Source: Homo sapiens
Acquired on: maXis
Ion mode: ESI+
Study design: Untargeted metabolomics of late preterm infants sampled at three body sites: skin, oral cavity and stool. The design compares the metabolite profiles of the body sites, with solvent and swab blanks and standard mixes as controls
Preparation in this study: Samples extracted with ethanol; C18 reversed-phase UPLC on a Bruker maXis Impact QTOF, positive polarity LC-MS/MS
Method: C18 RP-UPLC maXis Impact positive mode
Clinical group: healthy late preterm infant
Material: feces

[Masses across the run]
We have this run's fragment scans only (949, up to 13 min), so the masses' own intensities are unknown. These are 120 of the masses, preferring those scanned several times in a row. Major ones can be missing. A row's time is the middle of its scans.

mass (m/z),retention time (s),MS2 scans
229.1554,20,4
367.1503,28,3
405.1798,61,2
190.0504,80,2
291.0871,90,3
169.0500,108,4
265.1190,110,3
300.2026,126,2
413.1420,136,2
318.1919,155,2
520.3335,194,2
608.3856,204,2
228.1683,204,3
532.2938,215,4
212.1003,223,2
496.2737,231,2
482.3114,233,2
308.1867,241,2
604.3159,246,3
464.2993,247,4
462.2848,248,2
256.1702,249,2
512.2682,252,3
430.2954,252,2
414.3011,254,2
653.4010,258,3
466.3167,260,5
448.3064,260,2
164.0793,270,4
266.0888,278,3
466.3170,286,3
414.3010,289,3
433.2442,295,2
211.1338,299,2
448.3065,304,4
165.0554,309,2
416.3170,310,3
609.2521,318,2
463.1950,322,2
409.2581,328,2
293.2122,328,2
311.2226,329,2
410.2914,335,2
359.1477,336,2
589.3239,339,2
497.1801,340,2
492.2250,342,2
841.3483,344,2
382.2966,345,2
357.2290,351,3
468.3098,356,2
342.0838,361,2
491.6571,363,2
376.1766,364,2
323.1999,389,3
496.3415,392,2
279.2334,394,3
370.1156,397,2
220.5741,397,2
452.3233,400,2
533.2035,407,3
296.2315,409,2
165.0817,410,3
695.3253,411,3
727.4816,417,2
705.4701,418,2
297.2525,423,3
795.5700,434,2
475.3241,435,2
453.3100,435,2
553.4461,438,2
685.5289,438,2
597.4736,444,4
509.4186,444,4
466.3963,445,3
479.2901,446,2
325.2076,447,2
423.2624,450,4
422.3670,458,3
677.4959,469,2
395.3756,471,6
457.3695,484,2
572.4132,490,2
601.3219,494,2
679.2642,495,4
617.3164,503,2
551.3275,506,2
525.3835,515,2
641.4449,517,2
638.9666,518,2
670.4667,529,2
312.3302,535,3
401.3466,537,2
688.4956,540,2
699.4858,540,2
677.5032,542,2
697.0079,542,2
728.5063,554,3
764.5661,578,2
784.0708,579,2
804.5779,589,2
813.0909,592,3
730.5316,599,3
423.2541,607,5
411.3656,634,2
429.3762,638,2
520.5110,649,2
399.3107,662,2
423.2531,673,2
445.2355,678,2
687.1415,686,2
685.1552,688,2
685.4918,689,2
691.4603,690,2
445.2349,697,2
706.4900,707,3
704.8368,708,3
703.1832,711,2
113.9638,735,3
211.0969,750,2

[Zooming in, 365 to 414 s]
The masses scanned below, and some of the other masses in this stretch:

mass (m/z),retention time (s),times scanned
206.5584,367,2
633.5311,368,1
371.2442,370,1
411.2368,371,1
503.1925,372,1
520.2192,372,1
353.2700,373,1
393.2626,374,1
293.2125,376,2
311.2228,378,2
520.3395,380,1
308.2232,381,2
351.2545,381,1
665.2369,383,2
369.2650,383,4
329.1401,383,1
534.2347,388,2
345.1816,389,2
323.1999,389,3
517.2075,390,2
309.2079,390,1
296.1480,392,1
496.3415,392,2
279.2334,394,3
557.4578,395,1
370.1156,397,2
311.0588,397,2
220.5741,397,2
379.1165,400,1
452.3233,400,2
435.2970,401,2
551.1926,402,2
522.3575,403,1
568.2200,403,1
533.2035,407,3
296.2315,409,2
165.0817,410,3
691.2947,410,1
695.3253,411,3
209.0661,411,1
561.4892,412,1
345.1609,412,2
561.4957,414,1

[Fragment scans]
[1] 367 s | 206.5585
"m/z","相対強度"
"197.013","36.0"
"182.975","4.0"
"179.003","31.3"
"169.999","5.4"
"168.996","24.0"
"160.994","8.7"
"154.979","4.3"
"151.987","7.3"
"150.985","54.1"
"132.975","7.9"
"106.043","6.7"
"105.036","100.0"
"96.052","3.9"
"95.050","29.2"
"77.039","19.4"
Not annotated.

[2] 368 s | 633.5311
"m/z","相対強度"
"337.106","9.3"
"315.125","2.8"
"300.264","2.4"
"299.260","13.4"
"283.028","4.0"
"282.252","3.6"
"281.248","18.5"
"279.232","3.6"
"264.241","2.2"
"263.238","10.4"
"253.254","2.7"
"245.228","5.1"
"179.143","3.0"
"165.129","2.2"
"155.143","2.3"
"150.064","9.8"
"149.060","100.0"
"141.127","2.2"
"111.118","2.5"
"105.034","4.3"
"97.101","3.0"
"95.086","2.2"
Best ion formula, uncertain: C36H73O8+. (p = 0.67).
Annotated peaks: 299.260 C18H35O3+; 281.248 C18H33O2+; 263.238 C18H31O+; 245.228 C18H29+; 149.060 C9H9O2+; 105.034 C7H5O+

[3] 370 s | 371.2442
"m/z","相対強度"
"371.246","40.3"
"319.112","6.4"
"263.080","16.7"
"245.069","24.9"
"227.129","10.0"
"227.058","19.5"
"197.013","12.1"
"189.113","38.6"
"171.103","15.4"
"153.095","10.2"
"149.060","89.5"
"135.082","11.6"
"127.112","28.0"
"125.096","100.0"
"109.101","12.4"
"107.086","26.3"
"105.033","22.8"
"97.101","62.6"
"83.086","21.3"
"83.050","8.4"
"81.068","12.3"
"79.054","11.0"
Best ion formula, uncertain: C20H35O6+. This ion alone may not settle the call. (p = 0.55).
Annotated peaks: 371.246 precursor; 227.129 C12H19O4+ (C8H16O2 lost); 189.113 C9H17O4+ (C11H18O2 lost); 171.103 C9H15O3+; 149.060 C9H9O2+; 135.082 C9H11O+; 127.112 C8H15O+; 125.096 C8H13O+; 109.101 C8H13+; 107.086 C8H11+; 105.033 C7H5O+; 97.101 C7H13+; 83.086 C6H11+; 83.050 C5H7O+; 79.054 C6H7+

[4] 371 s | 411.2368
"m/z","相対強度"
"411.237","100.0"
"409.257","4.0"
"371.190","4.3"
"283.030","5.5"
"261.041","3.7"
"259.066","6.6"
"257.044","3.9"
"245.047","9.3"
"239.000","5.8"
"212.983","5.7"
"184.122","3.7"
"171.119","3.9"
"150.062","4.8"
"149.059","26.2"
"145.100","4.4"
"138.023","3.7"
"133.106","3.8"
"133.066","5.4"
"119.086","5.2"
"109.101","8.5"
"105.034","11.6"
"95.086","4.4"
Best ion formula, uncertain: C20H36NaO7+.
Annotated peaks: 411.237 precursor; 149.059 C9H9O2+; 133.066 C9H9O+; 119.086 C9H11+; 109.101 C8H13+; 105.034 C7H5O+; 95.086 C7H11+

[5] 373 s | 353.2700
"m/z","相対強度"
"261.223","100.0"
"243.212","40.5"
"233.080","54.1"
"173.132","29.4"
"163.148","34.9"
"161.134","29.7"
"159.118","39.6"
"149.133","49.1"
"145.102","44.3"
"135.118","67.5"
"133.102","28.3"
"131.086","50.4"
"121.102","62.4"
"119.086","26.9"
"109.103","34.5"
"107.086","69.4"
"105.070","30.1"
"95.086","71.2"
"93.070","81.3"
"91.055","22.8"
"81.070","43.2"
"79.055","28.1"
Tentatively the lipid MG 18:3 (C21H36O4, [M+H]+). (p = 0.56).
Annotated peaks: 261.223 C18H29O+ (C3H8O3 lost); 243.212 C18H27+; 173.132 C13H17+; 163.148 C12H19+ (C9H18O4 lost); 159.118 C12H15+; 149.133 C11H17+; 145.102 C11H13+; 135.118 C10H15+; 133.102 C10H13+; 131.086 C10H11+; 121.102 C9H13+; 119.086 C9H11+; 109.103 C8H13+; 107.086 C8H11+; 105.070 C8H9+; 95.086 C7H11+; 93.070 C7H9+; 91.055 C7H7+; 81.070 C6H9+; 79.055 C6H7+

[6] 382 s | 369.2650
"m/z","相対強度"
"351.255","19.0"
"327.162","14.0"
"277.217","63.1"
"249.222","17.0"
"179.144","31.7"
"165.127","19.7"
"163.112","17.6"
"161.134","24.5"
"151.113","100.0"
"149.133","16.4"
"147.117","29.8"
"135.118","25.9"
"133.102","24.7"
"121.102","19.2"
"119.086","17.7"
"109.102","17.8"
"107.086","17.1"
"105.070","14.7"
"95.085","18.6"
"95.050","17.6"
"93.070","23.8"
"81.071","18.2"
Likely the lipid MG 18:3;O (C21H36O5, [M+H]+). (p = 0.71).
Annotated peaks: 351.255 C21H35O4+ (H2O lost); 277.217 C18H29O2+ (C3H8O3 lost); 249.222 C17H29O+ (C4H8O4 lost); 179.144 C12H19O+ (C9H18O4 lost); 165.127 C11H17O+; 163.112 C11H15O+; 161.134 C12H17+; 151.113 C10H15O+; 149.133 C11H17+; 147.117 C11H15+; 133.102 C10H13+; 121.102 C9H13+; 119.086 C9H11+; 109.102 C8H13+; 107.086 C8H11+; 105.070 C8H9+; 95.085 C7H11+; 95.050 C6H7O+; 93.070 C7H9+; 81.071 C6H9+

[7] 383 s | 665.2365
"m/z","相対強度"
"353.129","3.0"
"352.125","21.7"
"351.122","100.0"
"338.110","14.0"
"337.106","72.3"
Ranked ion formulas (unconfirmed): C32H42O13P+, score 0.12; C37H38NaO10+, score 0.08.

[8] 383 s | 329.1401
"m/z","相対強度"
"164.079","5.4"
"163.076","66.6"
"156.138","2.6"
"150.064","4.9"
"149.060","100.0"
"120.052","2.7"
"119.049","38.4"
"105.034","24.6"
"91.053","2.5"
[M+H]+ of C19H20O5; best candidate, uncertain: 2-(2-benzoyloxyethoxy)ethyl 4-methylbenzoate, Cc1ccc(C(=O)OCCOCCOC(=O)c2ccccc2)cc1. (p = 0.62). Likely class: Benzene and substituted derivatives.
Annotated peaks: 163.076 C10H11O2+ (C9H10O3 lost); 149.060 C9H9O2+ (C10H12O3 lost); 119.049 C8H7O+; 105.034 C7H5O+
Possible structures for C19H20O5 [M+H]+ (probability): 0.62 2-(2-benzoyloxyethoxy)ethyl 4-methylbenzoate, Cc1ccc(C(=O)OCCOCCOC(=O)c2ccccc2)cc1; 0.38 other

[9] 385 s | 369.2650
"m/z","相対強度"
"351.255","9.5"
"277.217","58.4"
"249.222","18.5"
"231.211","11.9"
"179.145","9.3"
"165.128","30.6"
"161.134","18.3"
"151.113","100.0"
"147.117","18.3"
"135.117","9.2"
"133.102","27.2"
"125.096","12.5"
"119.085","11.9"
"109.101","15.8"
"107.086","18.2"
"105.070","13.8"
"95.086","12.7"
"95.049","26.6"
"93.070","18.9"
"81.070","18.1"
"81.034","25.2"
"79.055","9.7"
Likely the lipid MG 18:3;O (C21H36O5, [M+H]+). (p = 0.73).
Annotated peaks: 351.255 C21H35O4+ (H2O lost); 277.217 C18H29O2+ (C3H8O3 lost); 249.222 C17H29O+ (C4H8O4 lost); 231.211 C17H27+ (C4H10O5 lost); 179.145 C12H19O+ (C9H18O4 lost); 165.128 C11H17O+; 161.134 C12H17+; 151.113 C10H15O+; 147.117 C11H15+; 135.117 C10H15+; 133.102 C10H13+; 125.096 C8H13O+; 119.085 C9H11+; 109.101 C8H13+; 107.086 C8H11+; 105.070 C8H9+; 95.086 C7H11+; 95.049 C6H7O+; 93.070 C7H9+; 81.070 C6H9+; 81.034 C5H5O+; 79.055 C6H7+

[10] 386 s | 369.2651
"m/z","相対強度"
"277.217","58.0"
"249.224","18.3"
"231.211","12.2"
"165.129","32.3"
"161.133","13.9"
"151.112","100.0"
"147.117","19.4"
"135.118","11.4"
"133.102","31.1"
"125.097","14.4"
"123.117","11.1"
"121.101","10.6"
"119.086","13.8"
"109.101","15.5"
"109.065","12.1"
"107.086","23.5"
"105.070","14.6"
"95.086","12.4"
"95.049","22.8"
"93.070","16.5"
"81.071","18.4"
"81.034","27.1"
Likely the lipid MG 18:3;O (C21H36O5, [M+H]+). (p = 0.73).
Annotated peaks: 277.217 C18H29O2+ (C3H8O3 lost); 231.211 C17H27+ (C4H10O5 lost); 165.129 C11H17O+; 161.133 C12H17+; 151.112 C10H15O+; 147.117 C11H15+; 135.118 C10H15+; 133.102 C10H13+; 125.097 C8H13O+; 123.117 C9H15+; 121.101 C9H13+; 119.086 C9H11+; 109.101 C8H13+; 109.065 C7H9O+; 107.086 C8H11+; 105.070 C8H9+; 95.086 C7H11+; 95.049 C6H7O+; 93.070 C7H9+; 81.071 C6H9+; 81.034 C5H5O+

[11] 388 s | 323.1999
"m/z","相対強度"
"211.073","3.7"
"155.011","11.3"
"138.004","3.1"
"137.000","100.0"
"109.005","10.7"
[M+H]+ of C15H31O5P, probably butyl 3-dibutoxyphosphorylpropanoate, CCCCOC(=O)CCP(=O)(OCCCC)OCCCC. (p = 0.72). Likely class: Organic phosphonic acids and derivatives.
Annotated peaks: 155.011 C3H8O5P+ (C12H24 lost); 137.000 C3H6O4P+ (C12H26O lost); 109.005 C2H6O3P+
Possible structures for C15H31O5P [M+H]+ (probability): 0.72 butyl 3-dibutoxyphosphorylpropanoate, CCCCOC(=O)CCP(=O)(OCCCC)OCCCC; 0.28 other

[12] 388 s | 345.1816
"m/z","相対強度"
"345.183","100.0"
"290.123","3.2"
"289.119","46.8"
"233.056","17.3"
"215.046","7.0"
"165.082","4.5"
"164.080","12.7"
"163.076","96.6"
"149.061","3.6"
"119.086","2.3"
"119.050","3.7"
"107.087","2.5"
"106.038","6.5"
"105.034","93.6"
Appears at about the same time as scan 11, and the two masses fit one molecule, C15H31O5P, as [M+H]+ there and [M+Na]+ here. That would make the ion C15H31NaO5P+.
Annotated peaks: 345.183 precursor; 289.119 C11H23NaO5P+ (C4H8 lost); 233.056 C7H15NaO5P+ (C8H16 lost); 215.046 C7H13NaO4P+ (C8H18O lost); 163.076 C10H11O2+; 105.034 C7H5O+
Possible structures for C15H31O5P [M+Na]+ (probability): 0.33 butyl 3-dibutoxyphosphorylpropanoate, CCCCOC(=O)CCP(=O)(OCCCC)OCCCC; 0.05 butyl 2-dibutoxyphosphorylpropanoate, CCCCOC(=O)C(C)P(=O)(OCCCC)OCCCC; 0.62 other

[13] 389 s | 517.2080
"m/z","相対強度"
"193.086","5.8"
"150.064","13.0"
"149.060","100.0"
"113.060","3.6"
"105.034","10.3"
Best ion formula, uncertain: C27H33O10+. (p = 0.90). Likely class: Benzene and substituted derivatives.
Annotated peaks: 193.086 C11H13O3+; 149.060 C9H9O2+; 105.034 C7H5O+

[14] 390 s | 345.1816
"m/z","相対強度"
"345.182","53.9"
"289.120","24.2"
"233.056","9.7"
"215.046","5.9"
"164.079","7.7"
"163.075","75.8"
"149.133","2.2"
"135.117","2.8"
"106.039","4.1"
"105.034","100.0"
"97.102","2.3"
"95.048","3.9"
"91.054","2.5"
Appears at about the same time as scan 11, and together they fit one molecule, C15H31O5P, as [M+H]+ there and [M+Na]+ here. So this ion is probably C15H31NaO5P+.
Annotated peaks: 345.182 precursor; 289.120 C11H23NaO5P+ (C4H8 lost); 233.056 C7H15NaO5P+ (C8H16 lost); 215.046 C7H13NaO4P+ (C8H18O lost); 163.075 C10H11O2+; 105.034 C7H5O+
Possible structures for C15H31O5P [M+Na]+ (probability): 0.33 butyl 3-dibutoxyphosphorylpropanoate, CCCCOC(=O)CCP(=O)(OCCCC)OCCCC; 0.05 butyl 2-dibutoxyphosphorylpropanoate, CCCCOC(=O)C(C)P(=O)(OCCCC)OCCCC; 0.62 other

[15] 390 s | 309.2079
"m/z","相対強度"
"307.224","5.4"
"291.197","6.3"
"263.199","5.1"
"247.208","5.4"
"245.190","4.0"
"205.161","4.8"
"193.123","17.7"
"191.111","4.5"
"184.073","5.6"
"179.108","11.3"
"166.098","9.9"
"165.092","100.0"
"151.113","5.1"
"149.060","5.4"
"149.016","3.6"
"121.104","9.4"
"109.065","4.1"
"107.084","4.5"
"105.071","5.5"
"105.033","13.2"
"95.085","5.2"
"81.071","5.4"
Best ion formula, uncertain: C18H29O4+. A better scan would help confirm this. (p = 0.73).
Annotated peaks: 291.197 C18H27O3+ (H2O lost); 247.208 C17H27O+ (CH2O3 lost); 193.123 C12H17O2+ (C6H12O2 lost); 179.108 C11H15O2+ (C7H14O2 lost); 165.092 C10H13O2+ (C8H16O2 lost); 151.113 C10H15O+ (C8H14O3 lost); 149.060 C9H9O2+ (C9H20O2 lost); 109.065 C7H9O+; 105.071 C8H9+; 105.033 C7H5O+

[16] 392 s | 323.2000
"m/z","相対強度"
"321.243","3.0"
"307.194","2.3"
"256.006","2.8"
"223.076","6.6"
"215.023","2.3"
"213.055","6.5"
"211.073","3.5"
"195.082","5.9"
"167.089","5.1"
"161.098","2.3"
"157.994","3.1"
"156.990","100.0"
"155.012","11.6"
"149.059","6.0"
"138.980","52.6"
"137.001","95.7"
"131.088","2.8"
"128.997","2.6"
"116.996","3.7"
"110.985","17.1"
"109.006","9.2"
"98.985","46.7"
Best ion formula, uncertain: C15H32O5P+. (p = 0.74). Likely class: Organic phosphonic acids and derivatives.
Annotated peaks: 149.059 C9H9O2+; 138.980 C2H4O5P+ (C13H28 lost); 137.001 C3H6O4P+ (C12H26O lost); 110.985 CH4O4P+; 109.006 C2H6O3P+; 98.985 H4O4P+
Possible structures for C15H31O5P [M+H]+ (probability): 0.35 butyl 3-dibutoxyphosphorylpropanoate, CCCCOC(=O)CCP(=O)(OCCCC)OCCCC; 0.07 butyl 2-dibutoxyphosphorylpropanoate, CCCCOC(=O)C(C)P(=O)(OCCCC)OCCCC; 0.58 other

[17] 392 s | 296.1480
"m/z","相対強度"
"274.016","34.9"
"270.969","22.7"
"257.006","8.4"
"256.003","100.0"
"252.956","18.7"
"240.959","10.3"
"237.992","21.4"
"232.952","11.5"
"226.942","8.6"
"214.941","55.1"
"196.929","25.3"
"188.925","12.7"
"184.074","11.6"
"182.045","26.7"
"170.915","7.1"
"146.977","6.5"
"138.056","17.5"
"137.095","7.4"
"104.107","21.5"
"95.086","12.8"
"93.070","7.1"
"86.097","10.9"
By mass alone: 104.107 C5H14NO+, 95.086 C7H11+, 93.070 C7H9+, 86.097 C5H12N+.

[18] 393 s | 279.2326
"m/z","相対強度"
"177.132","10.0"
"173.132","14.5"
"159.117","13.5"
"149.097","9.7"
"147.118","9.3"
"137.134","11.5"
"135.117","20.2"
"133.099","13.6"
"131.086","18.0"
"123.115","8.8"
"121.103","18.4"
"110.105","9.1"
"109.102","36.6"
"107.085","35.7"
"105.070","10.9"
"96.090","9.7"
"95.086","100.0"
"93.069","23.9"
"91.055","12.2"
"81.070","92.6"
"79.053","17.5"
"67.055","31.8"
Likely the lipid FA 18:3 (C18H30O2, [M+H]+). (p = 0.81).
Annotated peaks: 149.097 C10H13O+ (C8H18O lost); 137.134 C10H17+ (C8H14O2 lost); 135.117 C10H15+ (C8H16O2 lost); 131.086 C10H11+; 109.102 C8H13+ (C10H18O2 lost); 107.085 C8H11+ (C10H20O2 lost); 105.070 C8H9+ (C10H22O2 lost); 95.086 C7H11+ (C11H20O2 lost); 93.069 C7H9+ (C11H22O2 lost); 91.055 C7H7+ (C11H24O2 lost); 81.070 C6H9+ (C12H22O2 lost); 67.055 C5H7+

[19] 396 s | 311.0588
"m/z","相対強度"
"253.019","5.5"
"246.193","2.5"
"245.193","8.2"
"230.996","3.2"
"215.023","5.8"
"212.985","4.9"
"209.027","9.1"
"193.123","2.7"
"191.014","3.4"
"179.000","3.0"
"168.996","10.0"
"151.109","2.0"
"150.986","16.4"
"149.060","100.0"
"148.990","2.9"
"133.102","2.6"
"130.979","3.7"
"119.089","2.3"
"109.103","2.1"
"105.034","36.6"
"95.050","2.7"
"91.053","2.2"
Ranked ion formulas (unconfirmed): C14H15O6S+, score 0.70. If right, neutral C14H14O6S, [M+H]+. Assuming C14H15O6S+: fragments: 253.019 C11H9O5S+, 212.985 C8H5O5S+, 209.027 C10H9O3S+, 168.996 C7H5O3S+, 149.060 C9H9O2+, 105.034 C7H5O+.

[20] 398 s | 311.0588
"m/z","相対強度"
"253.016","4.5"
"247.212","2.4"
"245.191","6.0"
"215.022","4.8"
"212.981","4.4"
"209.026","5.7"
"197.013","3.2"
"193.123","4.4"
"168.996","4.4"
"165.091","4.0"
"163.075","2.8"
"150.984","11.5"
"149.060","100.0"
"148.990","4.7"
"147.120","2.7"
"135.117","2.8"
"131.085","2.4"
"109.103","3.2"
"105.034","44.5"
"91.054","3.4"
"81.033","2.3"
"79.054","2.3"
Ranked ion formulas (unconfirmed): C14H15O6S+, score 0.35.

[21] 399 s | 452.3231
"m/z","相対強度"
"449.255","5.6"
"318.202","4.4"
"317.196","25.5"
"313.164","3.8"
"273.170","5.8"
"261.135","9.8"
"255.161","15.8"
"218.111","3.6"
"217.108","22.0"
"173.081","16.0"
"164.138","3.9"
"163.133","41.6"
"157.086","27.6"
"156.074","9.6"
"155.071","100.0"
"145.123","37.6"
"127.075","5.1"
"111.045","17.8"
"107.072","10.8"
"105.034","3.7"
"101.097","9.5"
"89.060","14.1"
[M+NH4]+ of C22H42O8; best candidate, uncertain: Bis[2-(2-butoxyethoxy)ethyl] hexandioate, CCCCOCCOCCOC(=O)CCCCC(=O)OCCOCCOCCCC. (p = 0.66).
Annotated peaks: 217.108 C10H17O5+; 173.081 C8H13O4+; 163.133 C8H19O3+; 157.086 C8H13O3+; 155.071 C8H11O3+; 145.123 C8H17O2+; 127.075 C7H11O2+; 111.045 C6H7O2+; 107.072 C4H11O3+; 101.097 C6H13O+; 89.060 C4H9O2+
Possible structures for C22H42O8 [M+NH4]+ (probability): 0.66 Bis[2-(2-butoxyethoxy)ethyl] hexandioate, CCCCOCCOCCOC(=O)CCCCC(=O)OCCOCCOCCCC; 0.05 bis[2-[2-(2-methylpropoxy)ethoxy]ethyl] hexanedioate, CC(C)COCCOCCOC(=O)CCCCC(=O)OCCOCCOCC(C)C; 0.29 other

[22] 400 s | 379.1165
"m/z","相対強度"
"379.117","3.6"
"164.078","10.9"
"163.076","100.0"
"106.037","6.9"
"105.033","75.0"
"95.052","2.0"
Likely formula C20H20O6 ([M+Na]+, ion C20H20NaO6+). (p = 0.81).
Annotated peaks: 379.117 precursor; 163.076 C10H11O2+; 105.033 C7H5O+
Possible structures for C20H20O6 [M+Na]+ (probability): 0.06 CC(COC(=O)C(C)OC(=O)c1ccccc1)OC(=O)c1ccccc1 (in silico); 0.04 CC(COC(=O)c1ccccc1)OC(=O)C(C)OC(=O)c1ccccc1 (in silico); 0.90 other

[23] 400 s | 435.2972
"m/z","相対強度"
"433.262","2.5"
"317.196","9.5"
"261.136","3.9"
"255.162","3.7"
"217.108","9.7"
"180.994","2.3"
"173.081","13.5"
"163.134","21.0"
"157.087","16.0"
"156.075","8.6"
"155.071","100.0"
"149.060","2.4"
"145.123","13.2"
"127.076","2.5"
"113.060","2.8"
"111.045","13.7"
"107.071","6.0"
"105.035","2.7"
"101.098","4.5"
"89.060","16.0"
Appears at about the same time as scan 21, and the two masses fit one molecule, C22H42O8, as [M+NH4]+ there and [M+H]+ here. C22H42O8, [M+H]+: Bis[2-(2-butoxyethoxy)ethyl] hexandioate or an isomer (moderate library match). CCCCOCCOCCOC(=O)CCCCC(=O)OCCOCCOCCCC.
Annotated peaks: 317.196 C16H29O6+ (C6H14O2 lost); 217.108 C10H17O5+; 173.081 C8H13O4+; 163.134 C8H19O3+; 157.087 C8H13O3+; 155.071 C8H11O3+; 145.123 C8H17O2+; 127.076 C7H11O2+; 113.060 C6H9O2+; 111.045 C6H7O2+; 107.071 C4H11O3+; 89.060 C4H9O2+

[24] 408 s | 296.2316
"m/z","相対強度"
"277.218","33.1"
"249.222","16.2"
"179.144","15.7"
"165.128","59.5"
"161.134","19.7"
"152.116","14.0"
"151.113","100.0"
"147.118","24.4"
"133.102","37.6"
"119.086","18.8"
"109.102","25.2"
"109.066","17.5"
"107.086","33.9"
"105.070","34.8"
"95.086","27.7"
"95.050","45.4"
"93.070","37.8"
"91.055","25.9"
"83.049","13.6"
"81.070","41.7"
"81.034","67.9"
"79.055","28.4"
Tentatively the lipid FA 18:3;O (C18H30O3, [M+H]+). What was isolated is the M+1 isotope of that ion. (p = 0.51)

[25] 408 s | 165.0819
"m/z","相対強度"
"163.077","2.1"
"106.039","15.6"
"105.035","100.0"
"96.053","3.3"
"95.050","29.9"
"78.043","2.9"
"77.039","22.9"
Best ion formula, uncertain: C10H11O2+. What was isolated is the M+2 isotope of that ion.

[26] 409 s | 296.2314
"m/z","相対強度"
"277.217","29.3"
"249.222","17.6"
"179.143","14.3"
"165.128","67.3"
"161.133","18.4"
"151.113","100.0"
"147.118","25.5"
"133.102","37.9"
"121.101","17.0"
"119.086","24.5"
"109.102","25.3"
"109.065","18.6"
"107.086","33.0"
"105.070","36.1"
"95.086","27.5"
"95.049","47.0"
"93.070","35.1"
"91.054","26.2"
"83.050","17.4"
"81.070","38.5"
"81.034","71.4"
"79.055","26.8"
Tentatively the lipid FA 18:3;O (C18H30O3, [M+H]+). What was isolated is the M+1 isotope of that ion. (p = 0.62)

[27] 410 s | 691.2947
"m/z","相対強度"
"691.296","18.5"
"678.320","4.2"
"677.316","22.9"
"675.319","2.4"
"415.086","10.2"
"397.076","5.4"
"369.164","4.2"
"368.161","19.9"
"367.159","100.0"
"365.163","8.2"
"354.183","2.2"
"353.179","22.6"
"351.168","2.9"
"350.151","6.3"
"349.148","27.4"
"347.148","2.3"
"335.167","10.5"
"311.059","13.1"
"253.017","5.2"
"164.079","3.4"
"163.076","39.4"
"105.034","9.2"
Ranked ion formulas (unconfirmed): C33H48NaO14+, score 0.09.

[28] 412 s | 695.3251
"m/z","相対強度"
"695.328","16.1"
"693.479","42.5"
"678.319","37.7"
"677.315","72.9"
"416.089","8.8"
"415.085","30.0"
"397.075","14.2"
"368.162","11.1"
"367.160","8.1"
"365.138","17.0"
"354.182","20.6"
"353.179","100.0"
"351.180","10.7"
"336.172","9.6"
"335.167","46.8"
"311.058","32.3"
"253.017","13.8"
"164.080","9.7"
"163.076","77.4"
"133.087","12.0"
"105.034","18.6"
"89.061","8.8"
Ranked ion formulas (unconfirmed): C32H56O12PS+, score 0.14; C43H43N4O5+, score 0.08. Neutral losses: H2O to 677.315. By mass alone: 133.087 C6H13O3+, 89.061 C4H9O2+.

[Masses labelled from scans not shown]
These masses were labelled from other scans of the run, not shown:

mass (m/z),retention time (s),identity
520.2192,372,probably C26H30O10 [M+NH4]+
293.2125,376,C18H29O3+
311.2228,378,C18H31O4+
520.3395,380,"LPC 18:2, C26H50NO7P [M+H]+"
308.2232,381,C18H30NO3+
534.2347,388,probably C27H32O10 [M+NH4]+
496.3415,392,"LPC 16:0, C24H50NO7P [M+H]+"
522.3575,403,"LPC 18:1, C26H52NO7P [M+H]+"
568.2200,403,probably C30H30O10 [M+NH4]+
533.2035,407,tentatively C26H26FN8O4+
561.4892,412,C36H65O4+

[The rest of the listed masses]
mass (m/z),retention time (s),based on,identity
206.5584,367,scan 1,unknown
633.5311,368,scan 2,tentatively C36H73O8+
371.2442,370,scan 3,tentatively C20H35O6+
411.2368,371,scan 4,tentatively C20H36NaO7+
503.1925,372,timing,probably [M+H]+ of the molecule that gives 520.2192 (C26H30O10)
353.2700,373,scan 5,"tentatively MG 18:3, C21H36O4 [M+H]+"
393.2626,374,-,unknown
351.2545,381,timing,probably [M+H-H2O]+ of the molecule that gives 369.2650 (likely MG 18:3;O)
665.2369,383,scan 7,unknown
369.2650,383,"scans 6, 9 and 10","likely MG 18:3;O, C21H36O5 [M+H]+"
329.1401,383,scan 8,"tentatively 2-(2-benzoyloxyethoxy)ethyl 4-methylbenzoate, C19H20O5 [M+H]+, usually a lab contaminant"
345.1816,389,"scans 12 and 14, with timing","probably [M+Na]+ of the molecule that gives 323.1999 (likely butyl 3-dibutoxyphosphorylpropanoate), usually a lab contaminant"
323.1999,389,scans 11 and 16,"likely butyl 3-dibutoxyphosphorylpropanoate, C15H31O5P [M+H]+, usually a lab contaminant"
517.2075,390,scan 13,tentatively C27H33O10+
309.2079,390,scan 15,tentatively C18H29O4+
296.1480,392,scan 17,unknown
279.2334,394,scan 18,"likely FA 18:3, C18H30O2 [M+H]+"
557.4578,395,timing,probably [2M+H]+ of the molecule that gives 279.2334 (likely FA 18:3)
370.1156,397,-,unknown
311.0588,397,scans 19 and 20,unknown
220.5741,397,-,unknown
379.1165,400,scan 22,probably C20H20O6 [M+Na]+
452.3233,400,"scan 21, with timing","probably [M+NH4]+ of the molecule that gives 435.2970 (tentatively Bis[2-(2-butoxyethoxy)ethyl] hexandioate or an isomer), usually a lab contaminant"
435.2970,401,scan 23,"tentatively Bis[2-(2-butoxyethoxy)ethyl] hexandioate or an isomer, C22H42O8 [M+H]+, usually a lab contaminant"
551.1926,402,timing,probably [M+H]+ of the molecule that gives 568.2200 (C30H30O10)
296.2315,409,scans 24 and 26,perhaps an isotope peak of C18H31O3+
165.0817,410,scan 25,perhaps an isotope peak of C10H11O2+
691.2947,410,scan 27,unknown
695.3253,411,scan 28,unknown
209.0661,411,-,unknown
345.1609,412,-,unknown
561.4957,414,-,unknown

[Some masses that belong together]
- At 372 s, 2 masses probably come from one molecule, C26H30O10: 520.2192 [M+NH4]+ and 503.1925 [M+H]+.
- At 383 s, 2 masses probably come from one molecule, likely MG 18:3;O (C21H36O5): 369.2650 [M+H]+ and 351.2545 [M+H-H2O]+.
- At 389 s, 2 masses probably come from one molecule, likely butyl 3-dibutoxyphosphorylpropanoate (C15H31O5P), usually a lab contaminant: 323.1999 [M+H]+ and 345.1816 [M+Na]+.
- At 394 s, 2 masses probably come from one molecule, likely FA 18:3 (C18H30O2): 279.2334 [M+H]+ and 557.4578 [2M+H]+.
- At 401 s, 2 masses probably come from one molecule, tentatively Bis[2-(2-butoxyethoxy)ethyl] hexandioate or an isomer (C22H42O8), usually a lab contaminant: 435.2970 [M+H]+ and 452.3233 [M+NH4]+.
- At 403 s, 2 masses probably come from one molecule, C30H30O10: 568.2200 [M+NH4]+ and 551.1926 [M+H]+.